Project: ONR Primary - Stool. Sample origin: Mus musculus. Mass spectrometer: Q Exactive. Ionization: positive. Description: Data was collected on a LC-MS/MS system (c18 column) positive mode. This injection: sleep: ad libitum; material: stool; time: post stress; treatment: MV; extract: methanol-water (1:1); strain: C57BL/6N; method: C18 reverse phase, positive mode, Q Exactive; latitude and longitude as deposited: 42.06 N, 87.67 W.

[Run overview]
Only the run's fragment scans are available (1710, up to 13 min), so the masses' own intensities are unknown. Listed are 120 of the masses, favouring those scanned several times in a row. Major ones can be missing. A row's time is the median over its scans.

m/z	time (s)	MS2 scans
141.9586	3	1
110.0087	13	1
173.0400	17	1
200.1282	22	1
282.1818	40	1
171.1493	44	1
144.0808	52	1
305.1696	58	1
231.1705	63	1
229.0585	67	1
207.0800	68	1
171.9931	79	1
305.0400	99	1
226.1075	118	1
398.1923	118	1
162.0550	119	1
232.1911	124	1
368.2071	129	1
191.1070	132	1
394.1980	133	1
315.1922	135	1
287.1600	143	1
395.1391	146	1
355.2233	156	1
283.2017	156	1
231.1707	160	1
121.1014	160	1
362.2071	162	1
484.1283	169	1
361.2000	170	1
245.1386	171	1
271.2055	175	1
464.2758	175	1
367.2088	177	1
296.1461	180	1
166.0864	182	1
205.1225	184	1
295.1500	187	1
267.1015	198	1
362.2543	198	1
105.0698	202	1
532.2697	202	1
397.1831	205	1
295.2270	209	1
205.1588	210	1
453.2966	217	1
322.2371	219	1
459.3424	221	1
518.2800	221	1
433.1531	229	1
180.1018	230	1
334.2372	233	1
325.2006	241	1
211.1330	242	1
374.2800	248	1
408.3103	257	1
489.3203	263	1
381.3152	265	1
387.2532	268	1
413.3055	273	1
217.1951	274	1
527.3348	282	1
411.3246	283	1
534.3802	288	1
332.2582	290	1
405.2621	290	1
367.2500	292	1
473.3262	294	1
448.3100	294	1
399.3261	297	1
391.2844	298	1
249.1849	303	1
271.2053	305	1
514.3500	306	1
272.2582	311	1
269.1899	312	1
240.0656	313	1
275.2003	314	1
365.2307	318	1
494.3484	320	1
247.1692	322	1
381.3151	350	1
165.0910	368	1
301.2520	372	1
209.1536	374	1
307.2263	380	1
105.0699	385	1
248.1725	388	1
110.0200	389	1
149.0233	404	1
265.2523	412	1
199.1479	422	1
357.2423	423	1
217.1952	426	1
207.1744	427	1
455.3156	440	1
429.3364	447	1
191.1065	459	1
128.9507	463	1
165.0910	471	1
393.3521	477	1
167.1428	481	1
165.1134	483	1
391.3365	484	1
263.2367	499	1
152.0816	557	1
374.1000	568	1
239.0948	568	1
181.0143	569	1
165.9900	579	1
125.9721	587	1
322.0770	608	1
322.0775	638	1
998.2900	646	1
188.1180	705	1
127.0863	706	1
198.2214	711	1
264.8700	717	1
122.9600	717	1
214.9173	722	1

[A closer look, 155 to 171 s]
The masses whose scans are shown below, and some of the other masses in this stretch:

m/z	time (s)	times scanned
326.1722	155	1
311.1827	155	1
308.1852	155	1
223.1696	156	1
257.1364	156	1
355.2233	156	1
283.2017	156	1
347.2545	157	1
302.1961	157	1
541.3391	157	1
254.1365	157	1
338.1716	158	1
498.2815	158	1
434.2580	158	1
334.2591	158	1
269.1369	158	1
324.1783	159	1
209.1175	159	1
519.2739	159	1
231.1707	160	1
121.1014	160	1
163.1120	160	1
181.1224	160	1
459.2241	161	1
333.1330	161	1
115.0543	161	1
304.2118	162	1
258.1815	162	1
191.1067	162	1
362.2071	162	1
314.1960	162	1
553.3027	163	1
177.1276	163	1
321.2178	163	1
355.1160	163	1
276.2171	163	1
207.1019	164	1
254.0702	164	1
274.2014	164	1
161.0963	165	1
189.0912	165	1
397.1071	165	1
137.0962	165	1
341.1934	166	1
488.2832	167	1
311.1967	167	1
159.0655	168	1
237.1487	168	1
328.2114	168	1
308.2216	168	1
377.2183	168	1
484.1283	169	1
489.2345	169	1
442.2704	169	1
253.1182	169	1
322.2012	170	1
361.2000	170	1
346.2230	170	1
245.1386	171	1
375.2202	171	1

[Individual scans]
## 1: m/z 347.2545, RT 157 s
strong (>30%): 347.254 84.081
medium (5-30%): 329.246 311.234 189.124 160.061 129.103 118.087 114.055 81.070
Ion formula probably C17H35N2O5+. Estimated probability 0.67.
Peaks:
- 347.254 C17H35N2O5+ precursor
- 311.234 C17H31N2O3+ (2 H2O lost)
- 189.124 C8H17N2O3+
- 160.061 C6H10NO4+
- 129.103 C6H13N2O+
- 118.087 C5H12NO2+
- 114.055 C5H8NO2+
- 84.081 C5H10N+
- 81.070 C6H9+
Ranked candidates for C17H34N2O5 [M+H]+:
- N(2)-acetyl-N(6)-(1,4-dihydroxynonan-3-yl)-lysine, CCCCCC(O)C(CCO)NCCCCC(NC(C)=O)C(=O)O, p=0.48
- none of these, p=0.52

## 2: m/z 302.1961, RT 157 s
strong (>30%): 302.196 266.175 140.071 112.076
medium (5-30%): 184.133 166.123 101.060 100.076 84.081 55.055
Likely formula C15H27NO5 ([M+H]+, ion C15H28NO5+). Estimated probability 0.92.
Peaks:
- 302.196 C15H28NO5+ precursor
- 266.175 C15H24NO3+ (2 H2O lost)
- 184.133 C10H18NO2+
- 166.123 C10H16NO+
- 140.071 C7H10NO2+
- 112.076 C6H10NO+
- 101.060 C5H9O2+
- 100.076 C5H10NO+
- 84.081 C5H10N+
- 55.055 C4H7+

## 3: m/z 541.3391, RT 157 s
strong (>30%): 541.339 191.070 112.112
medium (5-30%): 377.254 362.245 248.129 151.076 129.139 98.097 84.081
Likely formula C30H44N4O5 ([M+H]+, ion C30H45N4O5+). Estimated probability 0.90.
Peaks:
- 541.339 C30H45N4O5+ precursor
- 377.254 C20H33N4O3+
- 362.245 C20H32N3O3+
- 248.129 C14H18NO3+
- 191.070 C11H11O3+
- 151.076 C9H11O2+
- 129.139 C7H17N2+
- 112.112 C7H14N+
- 98.097 C6H12N+
- 84.081 C5H10N+

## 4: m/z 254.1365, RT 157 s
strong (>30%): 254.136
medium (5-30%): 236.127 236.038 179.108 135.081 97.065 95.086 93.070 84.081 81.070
Likely formula C11H21NO4 ([M+Na]+, ion C11H21NNaO4+). This ion alone may not settle the call. Estimated probability 0.81.
Peaks:
- 254.136 C11H21NNaO4+ precursor
- 179.108 C11H15O2+
- 135.081 C9H11O+
- 97.065 C6H9O+
- 95.086 C7H11+
- 93.070 C7H9+
- 84.081 C5H10N+
- 81.070 C6H9+

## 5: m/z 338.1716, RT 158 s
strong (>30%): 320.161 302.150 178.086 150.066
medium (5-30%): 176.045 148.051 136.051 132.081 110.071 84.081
The ion is C16H24N3O5+. A better scan would help confirm this. Estimated probability 0.90.
Peaks:
- 320.161 C16H22N3O4+ (H2O lost)
- 302.150 C16H20N3O3+ (2 H2O lost)
- 178.086 C10H12NO2+
- 176.045 C8H6N3O2+
- 150.066 C7H8N3O+
- 148.051 C7H6N3O+
- 136.051 C6H6N3O+
- 132.081 C9H10N+
- 110.071 C5H8N3+
- 84.081 C5H10N+

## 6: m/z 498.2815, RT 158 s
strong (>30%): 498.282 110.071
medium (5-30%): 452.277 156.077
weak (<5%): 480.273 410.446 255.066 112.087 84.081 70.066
Ion formula probably C24H40N3O8+. Estimated probability 0.72. Class: Carboxylic acids and derivatives. A better scan would help confirm this.
Peaks:
- 498.282 C24H40N3O8+ precursor
- 452.277 C23H38N3O6+ (CH2O2 lost)
- 255.066 C15H11O4+
- 156.077 C6H10N3O2+
- 112.087 C5H10N3+
- 110.071 C5H8N3+
- 84.081 C5H10N+
- 70.066 C4H8N+

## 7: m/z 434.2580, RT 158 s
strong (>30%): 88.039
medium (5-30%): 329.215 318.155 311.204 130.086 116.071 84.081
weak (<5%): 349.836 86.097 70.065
By mass alone: 130.086 C6H12NO2+, 116.071 C5H10NO2+, 88.039 C3H6NO2+, 84.081 C5H10N+. Possible markers: 84.081 (lysine or pipecolate immonium). Formula candidates: C21H40NO6S+ 0.12.

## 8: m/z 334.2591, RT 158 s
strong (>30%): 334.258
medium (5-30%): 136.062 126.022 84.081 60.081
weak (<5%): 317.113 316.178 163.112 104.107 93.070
By mass alone: 136.062 C5H6N5+, 104.107 C5H14NO+, 93.070 C7H9+, 84.081 C5H10N+, 60.081 C3H10N+. Possible markers: 136.062 (protonated adenine), 104.107 (choline), 84.081 (lysine or pipecolate immonium).

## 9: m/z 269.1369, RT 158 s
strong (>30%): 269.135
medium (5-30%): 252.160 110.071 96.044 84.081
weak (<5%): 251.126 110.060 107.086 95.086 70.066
Neutral losses: H2O to 251.126. By mass alone: 110.071 C5H8N3+, 110.060 C6H8NO+, 107.086 C8H11+, 96.044 C5H6NO+, 95.086 C7H11+, 84.081 C5H10N+, 70.066 C4H8N+. Possible markers: 110.071 (histidine immonium), 84.081 (lysine or pipecolate immonium), 70.066 (proline immonium).

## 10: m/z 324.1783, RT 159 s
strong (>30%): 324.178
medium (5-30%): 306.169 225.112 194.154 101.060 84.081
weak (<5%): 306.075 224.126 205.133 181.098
Elutes with scan 2, and together they fit one molecule, C15H27NO5, as [M+H]+ there and [M+Na]+ here. So this ion is probably C15H27NNaO5+.
Peaks:
- 324.178 C15H27NNaO5+ precursor
- 306.169 C15H25NNaO4+ (H2O lost)
- 225.112 C12H17O4+
- 224.126 C10H19NNaO3+
- 194.154 C12H20NO+
- 101.060 C5H9O2+
- 84.081 C5H10N+

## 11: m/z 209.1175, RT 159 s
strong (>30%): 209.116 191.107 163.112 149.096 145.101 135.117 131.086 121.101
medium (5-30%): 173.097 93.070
Tentatively 12-hydroxyjasmonic acid, O=C(O)CC1CCC(=O)C1CC=CCCO or a related isomer (C12H18O4, [M+H-H2O]+). Estimated probability 0.63.
Peaks:
- 209.116 C12H17O3+ precursor
- 191.107 C12H15O2+ (H2O lost)
- 173.097 C12H13O+ (2 H2O lost)
- 163.112 C11H15O+ (CH2O2 lost)
- 149.096 C10H13O+ (C2H4O2 lost)
- 145.101 C11H13+ (CH2O2 + H2O lost)
- 135.117 C10H15+ (C2H2O3 lost)
- 131.086 C10H11+ (C2H6O3 lost)
- 121.101 C9H13+ (C3H4O3 lost)
- 93.070 C7H9+
Ranked candidates for C12H18O4 [M+H-H2O]+:
- 12-hydroxyjasmonic acid, O=C(O)CC1CCC(=O)C1CC=CCCO, p=0.22
- 4'-hydroxyjasmonic acid, CC(O)C=CCC1C(=O)CCC1CC(=O)O, p=0.06
- none of these, p=0.72

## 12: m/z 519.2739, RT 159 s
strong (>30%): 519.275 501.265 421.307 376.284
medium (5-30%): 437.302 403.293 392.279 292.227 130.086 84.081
Neutral losses: H2O to 501.265. By mass alone: 130.086 C6H12NO2+, 84.081 C5H10N+. Possible markers: 84.081 (lysine or pipecolate immonium). Formula candidates: C24H43N2O8S+ 0.11.

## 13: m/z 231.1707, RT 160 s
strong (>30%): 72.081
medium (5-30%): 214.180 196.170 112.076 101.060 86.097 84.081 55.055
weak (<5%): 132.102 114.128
Likely formula C11H22N2O3 ([M+H]+, ion C11H23N2O3+). Estimated probability 1.00. Class: Carboxylic acids and derivatives.
Peaks:
- 132.102 C6H14NO2+ (C5H9NO lost)
- 114.128 C7H16N+
- 112.076 C6H10NO+
- 101.060 C5H9O2+
- 86.097 C5H12N+
- 84.081 C5H10N+
- 72.081 C4H10N+
- 55.055 C4H7+
Ranked candidates for C11H22N2O3 [M+H]+:
- Valylleucine, CC(C)CC(NC(=O)C(N)C(C)C)C(=O)O, p=0.12
- ValylIsoleucine, CCC(C)C(NC(=O)C(N)C(C)C)C(=O)O, p=0.07
- none of these, p=0.81

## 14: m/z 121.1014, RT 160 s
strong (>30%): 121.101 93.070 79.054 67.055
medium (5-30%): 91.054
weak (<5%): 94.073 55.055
The ion is C9H13+. Estimated probability 1.00.
Peaks:
- 121.101 C9H13+ precursor
- 93.070 C7H9+ (C2H4 lost)
- 91.054 C7H7+ (C2H6 lost)
- 79.054 C6H7+ (C3H6 lost)
- 67.055 C5H7+ (C4H6 lost)
- 55.055 C4H7+ (C5H6 lost)

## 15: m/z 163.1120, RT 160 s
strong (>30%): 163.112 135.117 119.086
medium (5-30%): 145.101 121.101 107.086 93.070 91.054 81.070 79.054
The ion is C11H15O+. Estimated probability 1.00.
Peaks:
- 163.112 C11H15O+ precursor
- 145.101 C11H13+ (H2O lost)
- 135.117 C10H15+ (CO lost)
- 121.101 C9H13+ (C2H2O lost)
- 119.086 C9H11+ (C2H4O lost)
- 107.086 C8H11+ (C3H4O lost)
- 93.070 C7H9+ (C4H6O lost)
- 91.054 C7H7+ (C4H8O lost)
- 81.070 C6H9+ (C5H6O lost)
- 79.054 C6H7+ (C5H8O lost)

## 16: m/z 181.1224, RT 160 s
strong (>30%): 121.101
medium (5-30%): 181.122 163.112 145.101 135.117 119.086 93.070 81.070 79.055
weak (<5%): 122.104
Likely formula C11H16O2 ([M+H]+, ion C11H17O2+). Estimated probability 0.90.
Peaks:
- 181.122 C11H17O2+ precursor
- 163.112 C11H15O+ (H2O lost)
- 145.101 C11H13+ (2 H2O lost)
- 135.117 C10H15+ (CH2O2 lost)
- 121.101 C9H13+ (C2H4O2 lost)
- 119.086 C9H11+ (C2H6O2 lost)
- 93.070 C7H9+ (C4H8O2 lost)
- 81.070 C6H9+
- 79.055 C6H7+

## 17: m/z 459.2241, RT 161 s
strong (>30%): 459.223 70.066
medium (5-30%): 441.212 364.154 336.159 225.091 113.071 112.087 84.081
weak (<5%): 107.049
Formula candidates: C23H31N4O6+ 0.73. Top candidate: [M+H]+ of C23H30N4O6. If C23H31N4O6+: fragment formulas: 441.212 C23H29N4O5+, 364.154 C22H22NO4+, 336.159 C21H22NO3+, 225.091 C15H13O2+, 113.071 C5H9N2O+, 112.087 C5H10N3+, 107.049 C7H7O+, 84.081 C5H10N+, 70.066 C4H8N+.

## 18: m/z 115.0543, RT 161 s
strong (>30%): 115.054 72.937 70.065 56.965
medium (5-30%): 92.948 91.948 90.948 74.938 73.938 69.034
Unknown.

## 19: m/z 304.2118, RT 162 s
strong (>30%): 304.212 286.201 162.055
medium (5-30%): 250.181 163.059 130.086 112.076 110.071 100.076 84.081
Likely formula C15H29NO5 ([M+H]+, ion C15H30NO5+). Estimated probability 0.93.
Peaks:
- 304.212 C15H30NO5+ precursor
- 286.201 C15H28NO4+ (H2O lost)
- 250.181 C15H24NO2+ (3 H2O lost)
- 130.086 C6H12NO2+
- 112.076 C6H10NO+
- 100.076 C5H10NO+
- 84.081 C5H10N+

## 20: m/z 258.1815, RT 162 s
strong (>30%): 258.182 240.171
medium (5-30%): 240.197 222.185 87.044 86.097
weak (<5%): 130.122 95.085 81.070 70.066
Neutral losses: H2O to 240.171. By mass alone: 130.122 C7H16NO+, 95.085 C7H11+, 87.044 C4H7O2+, 86.097 C5H12N+, 81.070 C6H9+, 70.066 C4H8N+. Possible markers: 86.097 (leucine or isoleucine immonium).

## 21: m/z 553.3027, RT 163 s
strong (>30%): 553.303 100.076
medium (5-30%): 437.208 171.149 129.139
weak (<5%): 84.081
By mass alone: 171.149 C9H19N2O+, 129.139 C7H17N2+, 100.076 C5H10NO+.

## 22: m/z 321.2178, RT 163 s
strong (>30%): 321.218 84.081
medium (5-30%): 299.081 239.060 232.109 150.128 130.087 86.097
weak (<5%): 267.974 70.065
By mass alone: 150.128 C10H16N+, 130.087 C6H12NO2+, 86.097 C5H12N+, 84.081 C5H10N+, 70.065 C4H8N+. Possible markers: 86.097 (leucine or isoleucine immonium), 84.081 (lysine or pipecolate immonium). Formula candidates: C18H29N2O3+ 0.47.

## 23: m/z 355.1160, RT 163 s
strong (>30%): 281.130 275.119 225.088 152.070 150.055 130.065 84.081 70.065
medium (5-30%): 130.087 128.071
By mass alone: 130.065 C9H8N+, 128.071 C6H10NO2+, 84.081 C5H10N+, 70.065 C4H8N+. Possible markers: 130.065 (indole methylene), 84.081 (lysine or pipecolate immonium), 70.065 (proline immonium).

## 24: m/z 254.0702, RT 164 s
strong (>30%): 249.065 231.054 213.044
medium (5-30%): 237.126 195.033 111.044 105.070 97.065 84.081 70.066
Reads as metal adduct ion. Estimated probability 0.73.

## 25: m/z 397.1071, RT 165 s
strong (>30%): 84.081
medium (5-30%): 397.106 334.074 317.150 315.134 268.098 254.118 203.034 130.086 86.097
Neutral losses: SO3 to 317.150. By mass alone: 130.086 C6H12NO2+, 86.097 C5H12N+, 84.081 C5H10N+. Possible markers: 84.081 (lysine or pipecolate immonium).

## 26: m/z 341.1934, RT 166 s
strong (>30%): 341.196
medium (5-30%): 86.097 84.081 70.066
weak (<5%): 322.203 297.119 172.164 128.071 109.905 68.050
By mass alone: 128.071 C6H10NO2+, 86.097 C5H12N+, 84.081 C5H10N+, 70.066 C4H8N+, 68.050 C4H6N+. Possible markers: 86.097 (leucine or isoleucine immonium), 84.081 (lysine or pipecolate immonium), 70.066 (proline immonium).

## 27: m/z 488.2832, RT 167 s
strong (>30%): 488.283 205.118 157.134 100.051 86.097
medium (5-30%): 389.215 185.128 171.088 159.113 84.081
By mass alone: 159.113 C7H15N2O2+, 157.134 C8H17N2O+, 100.051 C3H6N3O+, 86.097 C5H12N+, 84.081 C5H10N+. Possible markers: 86.097 (leucine or isoleucine immonium).

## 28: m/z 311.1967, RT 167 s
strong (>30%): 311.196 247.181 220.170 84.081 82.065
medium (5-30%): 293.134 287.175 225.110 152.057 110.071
Neutral losses: CH2O2 + H2O to 247.181. Formula candidates: C16H27N2O4+ 0.81. Top candidate: [M+H]+ of C16H26N2O4. If C16H27N2O4+: fragments: 247.181 C15H23N2O+, 220.170 C14H22NO+, 84.081 C5H10N+, 82.065 C5H8N+.

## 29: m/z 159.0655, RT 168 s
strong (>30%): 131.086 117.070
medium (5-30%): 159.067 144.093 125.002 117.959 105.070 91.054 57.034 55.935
Ion formula probably C7H11O4+. A better scan would help confirm this.

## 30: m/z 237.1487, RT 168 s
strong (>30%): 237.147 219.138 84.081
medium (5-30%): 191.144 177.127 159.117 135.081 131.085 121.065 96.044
Neutral losses: H2O to 219.138, CH2O2 to 191.144, C2H4O2 to 177.127. By mass alone: 159.117 C12H15+, 135.081 C9H11O+, 131.085 C10H11+, 121.065 C8H9O+, 84.081 C5H10N+. Possible markers: 84.081 (lysine or pipecolate immonium).

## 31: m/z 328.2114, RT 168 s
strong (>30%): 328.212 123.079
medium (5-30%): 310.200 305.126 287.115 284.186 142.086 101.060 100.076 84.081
The ion is C17H30NO5+. Estimated probability 0.92.
Peaks:
- 328.212 C17H30NO5+ precursor
- 310.200 C17H28NO4+ (H2O lost)
- 284.186 C15H26NO4+ (C2H4O lost)
- 142.086 C7H12NO2+
- 101.060 C5H9O2+
- 100.076 C5H10NO+
- 84.081 C5H10N+

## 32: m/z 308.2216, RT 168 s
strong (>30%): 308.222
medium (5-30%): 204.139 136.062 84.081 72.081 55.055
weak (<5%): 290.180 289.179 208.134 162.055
The ion is C18H30NO3+. A better scan would help confirm this. Estimated probability 0.98.
Peaks:
- 308.222 C18H30NO3+ precursor
- 208.134 C12H18NO2+
- 204.139 C13H18NO+
- 162.055 C9H8NO2+
- 84.081 C5H10N+
- 72.081 C4H10N+
- 55.055 C4H7+

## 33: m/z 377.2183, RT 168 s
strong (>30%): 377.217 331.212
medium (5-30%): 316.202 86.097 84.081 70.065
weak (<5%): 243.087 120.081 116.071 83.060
Ion formula probably C19H29N4O4+. This ion alone may not settle the call. Estimated probability 0.53.
Peaks:
- 377.217 C19H29N4O4+ precursor
- 331.212 C18H27N4O2+ (CH2O2 lost)
- 316.202 C18H26N3O2+ (CH3NO2 lost)
- 120.081 C8H10N+
- 86.097 C5H12N+
- 84.081 C5H10N+
- 83.060 C4H7N2+
- 70.065 C4H8N+

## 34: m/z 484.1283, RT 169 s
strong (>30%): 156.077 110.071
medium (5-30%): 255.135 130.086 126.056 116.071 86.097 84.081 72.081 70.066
By mass alone: 156.077 C6H10N3O2+, 130.086 C6H12NO2+, 116.071 C5H10NO2+, 110.071 C5H8N3+, 86.097 C5H12N+, 84.081 C5H10N+, 72.081 C4H10N+, 70.066 C4H8N+. Possible markers: 110.071 (histidine immonium), 86.097 (leucine or isoleucine immonium), 70.066 (proline immonium). Formula candidates: C16H23N5NaO11+ 0.13; C22H22N5O6S+ 0.08.

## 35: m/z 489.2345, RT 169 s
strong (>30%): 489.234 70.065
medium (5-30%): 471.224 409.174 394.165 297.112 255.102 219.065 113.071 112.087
Neutral losses: H2O to 471.224. Formula candidates: C24H33N4O7+ 0.56. Top candidate: [M+H]+ of C24H32N4O7. If C24H33N4O7+: peaks explained: 471.224 C24H31N4O6+, 409.174 C23H25N2O5+, 394.165 C23H24NO5+, 297.112 C18H17O4+, 255.102 C16H15O3+, 219.065 C12H11O4+, 113.071 C5H9N2O+, 112.087 C5H10N3+, 70.065 C4H8N+.

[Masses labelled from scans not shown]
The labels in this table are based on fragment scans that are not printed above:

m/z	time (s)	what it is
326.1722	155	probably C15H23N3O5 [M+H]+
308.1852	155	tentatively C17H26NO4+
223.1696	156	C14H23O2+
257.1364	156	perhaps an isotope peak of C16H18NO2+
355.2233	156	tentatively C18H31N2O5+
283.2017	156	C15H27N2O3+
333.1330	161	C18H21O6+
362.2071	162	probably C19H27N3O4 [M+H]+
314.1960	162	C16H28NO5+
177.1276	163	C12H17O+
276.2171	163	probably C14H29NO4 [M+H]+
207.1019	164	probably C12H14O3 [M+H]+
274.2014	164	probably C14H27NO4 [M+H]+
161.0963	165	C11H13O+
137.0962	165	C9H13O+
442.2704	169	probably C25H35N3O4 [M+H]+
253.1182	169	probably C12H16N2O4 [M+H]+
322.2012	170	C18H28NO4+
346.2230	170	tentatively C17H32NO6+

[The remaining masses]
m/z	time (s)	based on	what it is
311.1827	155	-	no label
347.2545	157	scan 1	tentatively C17H35N2O5+
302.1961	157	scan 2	probably C15H27NO5 [M+H]+
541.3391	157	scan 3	probably C30H44N4O5 [M+H]+
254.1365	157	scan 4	probably C11H21NO4 [M+Na]+
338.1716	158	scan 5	probably C16H24N3O5+
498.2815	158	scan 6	tentatively C24H40N3O8+
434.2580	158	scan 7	no label
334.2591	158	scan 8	no label
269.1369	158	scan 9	no label
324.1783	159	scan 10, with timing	probably [M+Na]+ of the molecule that gives 302.1961 (C15H27NO5)
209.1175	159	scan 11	tentatively 12-hydroxyjasmonic acid or an isomer, C12H18O4 [M+H-H2O]+
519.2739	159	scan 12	no label
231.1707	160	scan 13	probably C11H22N2O3 [M+H]+
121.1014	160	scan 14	C9H13+
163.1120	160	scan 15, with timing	probably [M+H-H2O]+ of the molecule that gives 181.1224 (C11H16O2)
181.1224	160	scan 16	probably C11H16O2 [M+H]+
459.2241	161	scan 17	no label
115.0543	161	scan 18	no label
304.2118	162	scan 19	probably C15H29NO5 [M+H]+
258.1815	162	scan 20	no label
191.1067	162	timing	probably [M+H-2H2O]+ of the molecule that gives 209.1175 (tentatively 12-hydroxyjasmonic acid or an isomer)
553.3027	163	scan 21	no label
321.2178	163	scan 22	no label
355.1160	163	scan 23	no label
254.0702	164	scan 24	probably a metal adduct ion
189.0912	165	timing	probably [M+H-H2O]+ of the molecule that gives 207.1019 (C12H14O3)
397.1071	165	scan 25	no label
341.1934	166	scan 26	no label
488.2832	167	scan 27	no label
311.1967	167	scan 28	no label
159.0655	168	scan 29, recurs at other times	tentatively C7H11O4+ (perhaps background, or a peak's tail)
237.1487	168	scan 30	no label
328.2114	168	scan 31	C17H30NO5+
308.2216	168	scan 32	probably C18H30NO3+
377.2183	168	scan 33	tentatively C19H29N4O4+
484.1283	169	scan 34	no label
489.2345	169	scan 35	no label
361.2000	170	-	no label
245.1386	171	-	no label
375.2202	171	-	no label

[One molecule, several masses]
- At 157 s, 2 masses probably come from one molecule, C15H27NO5: 302.1961 [M+H]+ and 324.1783 [M+Na]+.
- At 159 s, 2 masses probably come from one molecule, tentatively 12-hydroxyjasmonic acid or an isomer (C12H18O4): 209.1175 [M+H-H2O]+ and 191.1067 [M+H-2H2O]+.
- At 160 s, 2 masses probably come from one molecule, C11H16O2: 181.1224 [M+H]+ and 163.1120 [M+H-H2O]+.
- At 164 s, 2 masses probably come from one molecule, C12H14O3: 207.1019 [M+H]+ and 189.0912 [M+H-H2O]+.